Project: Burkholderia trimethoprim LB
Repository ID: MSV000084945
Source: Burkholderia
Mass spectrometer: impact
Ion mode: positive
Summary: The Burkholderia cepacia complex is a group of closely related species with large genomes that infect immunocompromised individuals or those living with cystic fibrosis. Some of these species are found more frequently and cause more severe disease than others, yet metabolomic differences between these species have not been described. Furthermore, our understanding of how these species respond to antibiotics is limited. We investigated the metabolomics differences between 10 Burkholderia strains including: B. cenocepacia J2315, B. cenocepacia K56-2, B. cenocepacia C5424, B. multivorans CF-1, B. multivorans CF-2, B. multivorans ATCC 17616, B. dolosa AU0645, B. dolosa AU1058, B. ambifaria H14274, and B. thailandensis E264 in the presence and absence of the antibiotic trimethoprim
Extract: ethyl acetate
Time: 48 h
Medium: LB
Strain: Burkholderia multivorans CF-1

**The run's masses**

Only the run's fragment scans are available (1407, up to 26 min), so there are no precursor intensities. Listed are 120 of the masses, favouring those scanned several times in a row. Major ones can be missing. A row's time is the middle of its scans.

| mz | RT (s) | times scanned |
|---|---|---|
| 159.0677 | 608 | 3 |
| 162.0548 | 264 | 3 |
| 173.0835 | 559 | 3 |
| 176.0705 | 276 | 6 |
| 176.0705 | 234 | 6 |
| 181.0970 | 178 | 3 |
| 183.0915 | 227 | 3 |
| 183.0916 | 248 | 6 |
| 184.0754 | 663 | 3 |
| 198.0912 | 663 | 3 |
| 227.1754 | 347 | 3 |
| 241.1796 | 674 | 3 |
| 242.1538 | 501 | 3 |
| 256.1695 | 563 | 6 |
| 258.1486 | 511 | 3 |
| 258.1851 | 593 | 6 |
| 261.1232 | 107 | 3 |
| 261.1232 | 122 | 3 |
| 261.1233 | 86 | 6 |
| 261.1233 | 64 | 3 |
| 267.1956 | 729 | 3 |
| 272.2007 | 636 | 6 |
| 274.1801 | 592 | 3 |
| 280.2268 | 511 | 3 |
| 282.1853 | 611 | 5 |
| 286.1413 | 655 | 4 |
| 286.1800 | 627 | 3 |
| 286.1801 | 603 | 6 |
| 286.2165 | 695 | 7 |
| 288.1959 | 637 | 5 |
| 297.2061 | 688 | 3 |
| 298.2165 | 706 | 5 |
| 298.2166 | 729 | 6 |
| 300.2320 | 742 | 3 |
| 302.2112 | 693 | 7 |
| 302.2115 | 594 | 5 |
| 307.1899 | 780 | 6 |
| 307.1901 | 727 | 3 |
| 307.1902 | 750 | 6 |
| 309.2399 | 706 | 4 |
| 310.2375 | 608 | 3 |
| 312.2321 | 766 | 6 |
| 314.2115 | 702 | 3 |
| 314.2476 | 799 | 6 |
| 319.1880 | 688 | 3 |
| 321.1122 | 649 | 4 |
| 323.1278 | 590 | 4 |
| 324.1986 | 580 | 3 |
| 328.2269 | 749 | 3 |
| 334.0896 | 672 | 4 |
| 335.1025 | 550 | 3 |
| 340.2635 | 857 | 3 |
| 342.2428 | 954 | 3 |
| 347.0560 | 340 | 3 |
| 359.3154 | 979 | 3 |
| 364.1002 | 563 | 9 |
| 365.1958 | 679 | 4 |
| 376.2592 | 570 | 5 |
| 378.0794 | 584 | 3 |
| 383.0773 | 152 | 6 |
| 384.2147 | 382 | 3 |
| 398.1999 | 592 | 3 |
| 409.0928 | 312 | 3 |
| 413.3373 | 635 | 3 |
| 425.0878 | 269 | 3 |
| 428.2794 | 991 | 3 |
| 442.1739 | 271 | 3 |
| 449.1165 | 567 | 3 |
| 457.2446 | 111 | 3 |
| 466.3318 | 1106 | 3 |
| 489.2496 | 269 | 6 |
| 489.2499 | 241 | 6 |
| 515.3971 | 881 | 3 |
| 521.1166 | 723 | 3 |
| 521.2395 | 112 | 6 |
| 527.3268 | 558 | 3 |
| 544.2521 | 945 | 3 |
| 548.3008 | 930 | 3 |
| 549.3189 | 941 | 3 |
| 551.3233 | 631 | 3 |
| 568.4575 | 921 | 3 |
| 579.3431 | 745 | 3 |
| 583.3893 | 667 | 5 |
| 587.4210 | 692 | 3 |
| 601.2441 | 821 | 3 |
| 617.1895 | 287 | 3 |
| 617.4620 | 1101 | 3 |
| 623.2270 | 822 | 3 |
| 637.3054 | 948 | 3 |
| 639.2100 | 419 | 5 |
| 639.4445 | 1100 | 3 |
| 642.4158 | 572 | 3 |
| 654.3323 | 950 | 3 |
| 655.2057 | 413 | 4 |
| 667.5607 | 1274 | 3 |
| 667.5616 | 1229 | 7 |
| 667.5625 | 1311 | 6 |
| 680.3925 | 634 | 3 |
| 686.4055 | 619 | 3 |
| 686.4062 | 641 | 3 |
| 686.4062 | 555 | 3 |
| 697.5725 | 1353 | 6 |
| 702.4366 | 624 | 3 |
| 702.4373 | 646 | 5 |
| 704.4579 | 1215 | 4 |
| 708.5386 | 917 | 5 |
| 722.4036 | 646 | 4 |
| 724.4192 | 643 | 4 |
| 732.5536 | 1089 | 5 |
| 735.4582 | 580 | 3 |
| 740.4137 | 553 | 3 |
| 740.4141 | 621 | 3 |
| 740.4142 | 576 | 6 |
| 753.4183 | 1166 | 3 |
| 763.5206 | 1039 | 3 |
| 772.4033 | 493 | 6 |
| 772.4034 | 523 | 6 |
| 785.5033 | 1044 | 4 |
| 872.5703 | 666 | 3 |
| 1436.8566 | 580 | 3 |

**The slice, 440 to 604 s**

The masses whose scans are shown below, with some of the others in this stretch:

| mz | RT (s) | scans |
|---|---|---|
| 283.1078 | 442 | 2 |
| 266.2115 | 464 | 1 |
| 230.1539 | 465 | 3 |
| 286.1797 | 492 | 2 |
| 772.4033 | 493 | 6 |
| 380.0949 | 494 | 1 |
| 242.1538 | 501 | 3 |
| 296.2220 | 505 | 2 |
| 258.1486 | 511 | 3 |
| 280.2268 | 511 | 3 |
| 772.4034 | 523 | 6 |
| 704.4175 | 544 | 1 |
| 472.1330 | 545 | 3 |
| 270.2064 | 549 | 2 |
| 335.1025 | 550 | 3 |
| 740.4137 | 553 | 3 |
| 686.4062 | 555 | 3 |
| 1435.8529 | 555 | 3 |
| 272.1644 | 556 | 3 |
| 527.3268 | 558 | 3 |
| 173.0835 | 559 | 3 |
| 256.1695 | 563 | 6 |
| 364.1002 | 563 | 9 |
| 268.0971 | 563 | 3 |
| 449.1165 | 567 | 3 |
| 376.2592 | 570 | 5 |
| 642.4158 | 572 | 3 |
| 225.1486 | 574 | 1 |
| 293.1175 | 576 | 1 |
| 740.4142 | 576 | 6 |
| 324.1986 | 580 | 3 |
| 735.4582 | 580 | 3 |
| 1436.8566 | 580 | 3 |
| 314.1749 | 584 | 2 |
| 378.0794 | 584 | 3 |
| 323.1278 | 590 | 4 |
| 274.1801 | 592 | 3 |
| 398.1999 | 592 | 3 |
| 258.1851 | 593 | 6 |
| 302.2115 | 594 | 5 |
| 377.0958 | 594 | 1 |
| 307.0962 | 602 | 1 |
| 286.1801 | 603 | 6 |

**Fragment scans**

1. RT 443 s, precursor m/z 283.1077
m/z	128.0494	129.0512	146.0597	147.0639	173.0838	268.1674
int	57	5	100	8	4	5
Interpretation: Ion C16H15N2O3+, likely [M+H]+ of C16H14N2O3; structure open. Estimated probability 0.87.
Assigned peaks:
m/z 128.0494 C9H6N+
m/z 146.0597 C9H8NO+

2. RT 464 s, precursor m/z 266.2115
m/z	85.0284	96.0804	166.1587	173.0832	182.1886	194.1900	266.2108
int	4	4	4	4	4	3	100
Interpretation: Tentative composition C16H28NO2+. Estimated probability 0.65.
Assigned peaks:
m/z 85.0284 C4H5O2+
m/z 96.0804 C6H10N+
m/z 166.1587 C11H20N+
m/z 194.1900 C13H24N+
m/z 266.2108 precursor

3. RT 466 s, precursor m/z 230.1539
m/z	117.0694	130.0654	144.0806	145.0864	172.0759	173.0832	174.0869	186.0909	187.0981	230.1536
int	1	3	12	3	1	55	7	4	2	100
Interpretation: [M+H]+ of C15H19NO; best candidate, uncertain: 3-Methyl-2-pentyl-1H-quinolin-4-one, CCCCCc1[nH]c2ccccc2c(=O)c1C. Estimated probability 0.61. Class: Quinolines and derivatives.
Assigned peaks:
m/z 130.0654 C9H8N+
m/z 144.0806 C10H10N+
m/z 173.0832 C11H11NO+•
m/z 186.0909 C12H12NO+
m/z 230.1536 precursor
Possible structures for C15H19NO [M+H]+ (probability):
61% 3-Methyl-2-pentyl-1H-quinolin-4-one, CCCCCc1[nH]c2ccccc2c(=O)c1C
4% 1-Methyl-2-pentyl-4(1H)-quinolinone, CCCCCc1cc(=O)c2ccccc2n1C
4% 2-methyl-3-pentyl-1H-quinolin-4-one, CCCCCc1c(C)[nH]c2ccccc2c1=O
31% other

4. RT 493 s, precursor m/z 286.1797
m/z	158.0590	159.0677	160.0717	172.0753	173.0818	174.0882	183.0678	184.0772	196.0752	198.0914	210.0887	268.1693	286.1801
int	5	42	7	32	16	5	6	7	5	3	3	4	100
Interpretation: Ion C18H24NO2+, likely [M+H]+ of C18H23NO2; structure open. Estimated probability 0.99. Class: Quinolines and derivatives.
Assigned peaks:
m/z 158.0590 C10H8NO+
m/z 159.0677 C10H9NO+•
m/z 172.0753 C11H10NO+
m/z 183.0678 C12H9NO+•
m/z 198.0914 C13H12NO+
m/z 268.1693 C18H22NO+
m/z 286.1801 precursor
Possible structures for C18H23NO2 [M+H]+ (probability):
15% CCCCCCC(=O)CCc1cc(=O)c2ccccc2[nH]1 (in silico)
6% 3-methyl-2-octanoyl-1H-quinolin-4-one, CCCCCCCC(=O)c1[nH]c2ccccc2c(=O)c1C
3% CC(=O)CCCCCCCc1cc(=O)c2ccccc2[nH]1
76% other

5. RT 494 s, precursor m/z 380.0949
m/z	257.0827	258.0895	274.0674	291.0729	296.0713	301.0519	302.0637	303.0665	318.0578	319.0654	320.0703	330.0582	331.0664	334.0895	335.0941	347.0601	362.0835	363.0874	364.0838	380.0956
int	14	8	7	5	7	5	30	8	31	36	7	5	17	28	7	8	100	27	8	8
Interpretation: Ion C21H18NO4S+, likely [M+H]+ of C21H17NO4S; structure open. Estimated probability 0.86.
Assigned peaks:
m/z 257.0827 C18H11NO+•
m/z 274.0674 C18H12NS+
m/z 301.0519 C16H13O4S+
m/z 302.0637 C19H12NOS+
m/z 318.0578 C19H12NO2S+
m/z 319.0654 C19H13NO2S+•
m/z 330.0582 C20H12NO2S+
m/z 331.0664 C20H13NO2S+•
m/z 334.0895 C20H16NO2S+
m/z 362.0835 C21H16NO3S+
m/z 380.0956 precursor

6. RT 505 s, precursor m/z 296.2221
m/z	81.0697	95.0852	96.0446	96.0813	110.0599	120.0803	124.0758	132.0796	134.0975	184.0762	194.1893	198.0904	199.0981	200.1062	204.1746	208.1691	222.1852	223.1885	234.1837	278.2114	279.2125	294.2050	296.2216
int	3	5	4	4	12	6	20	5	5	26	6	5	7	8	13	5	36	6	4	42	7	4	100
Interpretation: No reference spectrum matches. No formula scored well. Losses from the precursor: H2O to 278.2114. By mass alone: 124.0758 C7H10NO+, 120.0803 C8H10N+, 110.0599 C6H8NO+, 96.0446 C5H6NO+, 95.0852 C7H11+, 81.0697 C6H9+.

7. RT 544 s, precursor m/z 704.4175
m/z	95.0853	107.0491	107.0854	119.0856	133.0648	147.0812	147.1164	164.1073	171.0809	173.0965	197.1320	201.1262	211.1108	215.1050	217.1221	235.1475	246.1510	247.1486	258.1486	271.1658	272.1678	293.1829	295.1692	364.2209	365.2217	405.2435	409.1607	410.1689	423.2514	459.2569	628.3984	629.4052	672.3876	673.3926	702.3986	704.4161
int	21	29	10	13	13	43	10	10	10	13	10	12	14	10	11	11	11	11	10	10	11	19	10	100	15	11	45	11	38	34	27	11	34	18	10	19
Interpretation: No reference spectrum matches. No formula scored well. By mass alone: 164.1073 C10H14NO+, 147.1164 C11H15+, 119.0856 C9H11+, 107.0854 C8H11+, 107.0491 C7H7O+, 95.0853 C7H11+.

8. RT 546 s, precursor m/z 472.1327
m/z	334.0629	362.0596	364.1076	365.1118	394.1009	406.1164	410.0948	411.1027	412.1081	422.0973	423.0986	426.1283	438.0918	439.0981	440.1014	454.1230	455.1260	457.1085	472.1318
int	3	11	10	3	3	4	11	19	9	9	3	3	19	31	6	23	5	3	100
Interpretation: Ion C24H16F2N7O2+; neutral C24H15F2N7O2, RDBE 20; structure open.
Assigned peaks:
m/z 406.1164 C23H14N6O2+•
m/z 410.0948 C22H10F2N7+
m/z 411.1027 C22H11F2N7+•
m/z 426.1283 C23H14F2N7+
m/z 438.0918 C23H10F2N7O+
m/z 439.0981 C23H11F2N7O+•
m/z 454.1230 C24H14F2N7O+
m/z 472.1318 precursor

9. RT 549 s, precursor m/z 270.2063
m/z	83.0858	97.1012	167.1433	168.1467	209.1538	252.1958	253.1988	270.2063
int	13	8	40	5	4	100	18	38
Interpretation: Ion C15H28NO3+, likely [M+H]+ of C15H27NO3; structure open. Estimated probability 0.70.
Assigned peaks:
m/z 83.0858 C6H11+
m/z 97.1012 C7H13+
m/z 167.1433 C11H19O+
m/z 252.1958 C15H26NO2+
m/z 270.2063 precursor

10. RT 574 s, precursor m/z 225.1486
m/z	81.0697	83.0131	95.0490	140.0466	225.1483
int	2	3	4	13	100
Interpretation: Ion C13H21O3+, likely [M+H]+ of C13H20O3; structure open. Estimated probability 1.00. Class: Pyrans.
Assigned peaks:
m/z 81.0697 C6H9+
m/z 83.0131 C4H3O2+
m/z 95.0490 C6H7O+
m/z 140.0466 C7H8O3+•
m/z 225.1483 precursor

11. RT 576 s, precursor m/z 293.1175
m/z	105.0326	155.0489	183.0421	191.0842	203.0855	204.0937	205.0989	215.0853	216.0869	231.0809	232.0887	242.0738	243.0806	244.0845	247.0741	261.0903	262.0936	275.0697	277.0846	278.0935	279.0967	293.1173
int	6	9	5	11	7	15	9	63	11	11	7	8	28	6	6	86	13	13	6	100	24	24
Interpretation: Ion C19H17O3+, likely [M+H]+ of C19H16O3; structure open. Estimated probability 1.00. Class: Benzene and substituted derivatives.
Assigned peaks:
m/z 105.0326 C7H5O+
m/z 155.0489 C11H7O+
m/z 203.0855 C16H11+
m/z 204.0937 C16H12+•
m/z 215.0853 C17H11+
m/z 231.0809 C17H11O+
m/z 243.0806 C18H11O+
m/z 261.0903 C18H13O2+
m/z 278.0935 C18H14O3+•
m/z 293.1173 precursor

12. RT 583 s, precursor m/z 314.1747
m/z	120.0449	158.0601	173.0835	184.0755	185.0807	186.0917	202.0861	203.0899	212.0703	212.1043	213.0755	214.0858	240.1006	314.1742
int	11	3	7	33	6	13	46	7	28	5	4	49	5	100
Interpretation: The ion is best explained as C19H24NO3+.
Assigned peaks:
m/z 120.0449 C7H6NO+
m/z 158.0601 C10H8NO+
m/z 173.0835 C11H11NO+•
m/z 184.0755 C12H10NO+
m/z 186.0917 C12H12NO+
m/z 202.0861 C12H12NO2+
m/z 212.0703 C13H10NO2+
m/z 214.0858 C13H12NO2+
m/z 314.1742 precursor

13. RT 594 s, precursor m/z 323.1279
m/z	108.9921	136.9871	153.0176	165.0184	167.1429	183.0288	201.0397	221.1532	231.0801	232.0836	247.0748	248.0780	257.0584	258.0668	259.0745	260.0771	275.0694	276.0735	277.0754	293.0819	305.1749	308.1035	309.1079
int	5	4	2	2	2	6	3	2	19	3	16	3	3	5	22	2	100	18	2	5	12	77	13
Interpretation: Ion C20H19O4+, likely [M+H]+ of C20H18O4; structure open. Estimated probability 0.99. Class: Benzene and substituted derivatives.
Assigned peaks:
m/z 231.0801 C17H11O+
m/z 247.0748 C17H11O2+
m/z 259.0745 C18H11O2+
m/z 275.0694 C18H11O3+
m/z 308.1035 C19H16O4+•
Possible structures for C20H18O4 [M+H]+ (probability):
9% 4''-Deoxyterphenyllin, COc1cc(-c2ccccc2)c(OC)c(O)c1-c1ccc(O)cc1
9% 2,5-dimethoxy-3,6-diphenylbenzene-1,4-diol, COc1c(O)c(-c2ccccc2)c(OC)c(O)c1-c1ccccc1
7% 4,6-dimethoxy-2,5-diphenylbenzene-1,3-diol, COc1c(O)c(-c2ccccc2)c(O)c(OC)c1-c1ccccc1
6% 3-(4-hydroxyphenyl)-2,5-dimethoxy-6-phenylphenol, COc1cc(-c2ccc(O)cc2)c(OC)c(O)c1-c1ccccc1
69% other

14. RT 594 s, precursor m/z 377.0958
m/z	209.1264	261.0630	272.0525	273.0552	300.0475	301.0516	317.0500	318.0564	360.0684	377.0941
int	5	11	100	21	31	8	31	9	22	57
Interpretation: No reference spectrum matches. Formula candidates: C15H18N2NaO8+ 0.19; C21H17N2O3S+ 0.19. Losses from the precursor: NH3 to 360.0684.

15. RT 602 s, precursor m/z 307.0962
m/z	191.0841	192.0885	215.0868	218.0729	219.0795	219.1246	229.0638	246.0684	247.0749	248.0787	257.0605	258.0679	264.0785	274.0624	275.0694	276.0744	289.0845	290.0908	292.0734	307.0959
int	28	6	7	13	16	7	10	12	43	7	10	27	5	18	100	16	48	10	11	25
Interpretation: The ion is C19H15O4+. Estimated probability 1.00.
Assigned peaks:
m/z 218.0729 C16H10O+•
m/z 219.0795 C16H11O+
m/z 229.0638 C17H9O+
m/z 247.0749 C17H11O2+
m/z 258.0679 C18H10O2+•
m/z 274.0624 C18H10O3+•
m/z 275.0694 C18H11O3+
m/z 292.0734 C18H12O4+•
m/z 307.0959 precursor

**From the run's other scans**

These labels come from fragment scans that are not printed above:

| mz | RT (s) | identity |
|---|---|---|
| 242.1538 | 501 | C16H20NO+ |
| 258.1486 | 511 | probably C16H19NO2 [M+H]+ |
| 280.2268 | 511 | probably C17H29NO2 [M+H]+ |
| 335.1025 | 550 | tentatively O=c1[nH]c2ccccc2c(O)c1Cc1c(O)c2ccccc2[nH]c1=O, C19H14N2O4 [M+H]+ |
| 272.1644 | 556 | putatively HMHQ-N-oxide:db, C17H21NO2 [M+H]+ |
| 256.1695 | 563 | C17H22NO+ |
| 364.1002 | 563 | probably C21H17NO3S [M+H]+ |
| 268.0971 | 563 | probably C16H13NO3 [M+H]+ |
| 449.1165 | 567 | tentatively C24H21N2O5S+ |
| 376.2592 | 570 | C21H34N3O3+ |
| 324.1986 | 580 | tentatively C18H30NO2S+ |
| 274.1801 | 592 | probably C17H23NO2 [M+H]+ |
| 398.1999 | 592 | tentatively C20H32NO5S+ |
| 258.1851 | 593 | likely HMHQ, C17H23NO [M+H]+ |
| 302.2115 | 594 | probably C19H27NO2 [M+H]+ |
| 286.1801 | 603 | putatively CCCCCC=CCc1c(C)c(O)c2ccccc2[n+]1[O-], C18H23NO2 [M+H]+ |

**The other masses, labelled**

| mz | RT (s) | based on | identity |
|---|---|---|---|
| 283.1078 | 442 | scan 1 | probably C16H14N2O3 [M+H]+ |
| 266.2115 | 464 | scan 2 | tentatively C16H28NO2+ |
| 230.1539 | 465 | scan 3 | tentatively 3-Methyl-2-pentyl-1H-quinolin-4-one, C15H19NO [M+H]+ |
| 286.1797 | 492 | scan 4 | probably C18H23NO2 [M+H]+ |
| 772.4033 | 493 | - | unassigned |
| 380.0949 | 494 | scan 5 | probably C21H17NO4S [M+H]+ |
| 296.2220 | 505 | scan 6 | unassigned |
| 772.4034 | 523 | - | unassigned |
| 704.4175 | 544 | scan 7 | unassigned |
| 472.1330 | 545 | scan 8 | C24H16F2N7O2+ |
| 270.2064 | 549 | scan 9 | probably C15H27NO3 [M+H]+ |
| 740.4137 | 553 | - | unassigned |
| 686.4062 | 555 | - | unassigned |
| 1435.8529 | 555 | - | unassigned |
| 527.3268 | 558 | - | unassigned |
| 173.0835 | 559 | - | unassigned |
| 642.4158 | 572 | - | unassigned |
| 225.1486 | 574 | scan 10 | probably C13H20O3 [M+H]+ |
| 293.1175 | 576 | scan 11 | probably C19H16O3 [M+H]+ |
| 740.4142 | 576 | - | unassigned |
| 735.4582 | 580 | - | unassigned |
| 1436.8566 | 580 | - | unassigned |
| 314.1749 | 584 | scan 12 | C19H24NO3+ |
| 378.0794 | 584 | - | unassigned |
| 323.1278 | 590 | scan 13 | probably C20H18O4 [M+H]+ |
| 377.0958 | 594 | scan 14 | unassigned |
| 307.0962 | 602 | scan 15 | C19H15O4+ |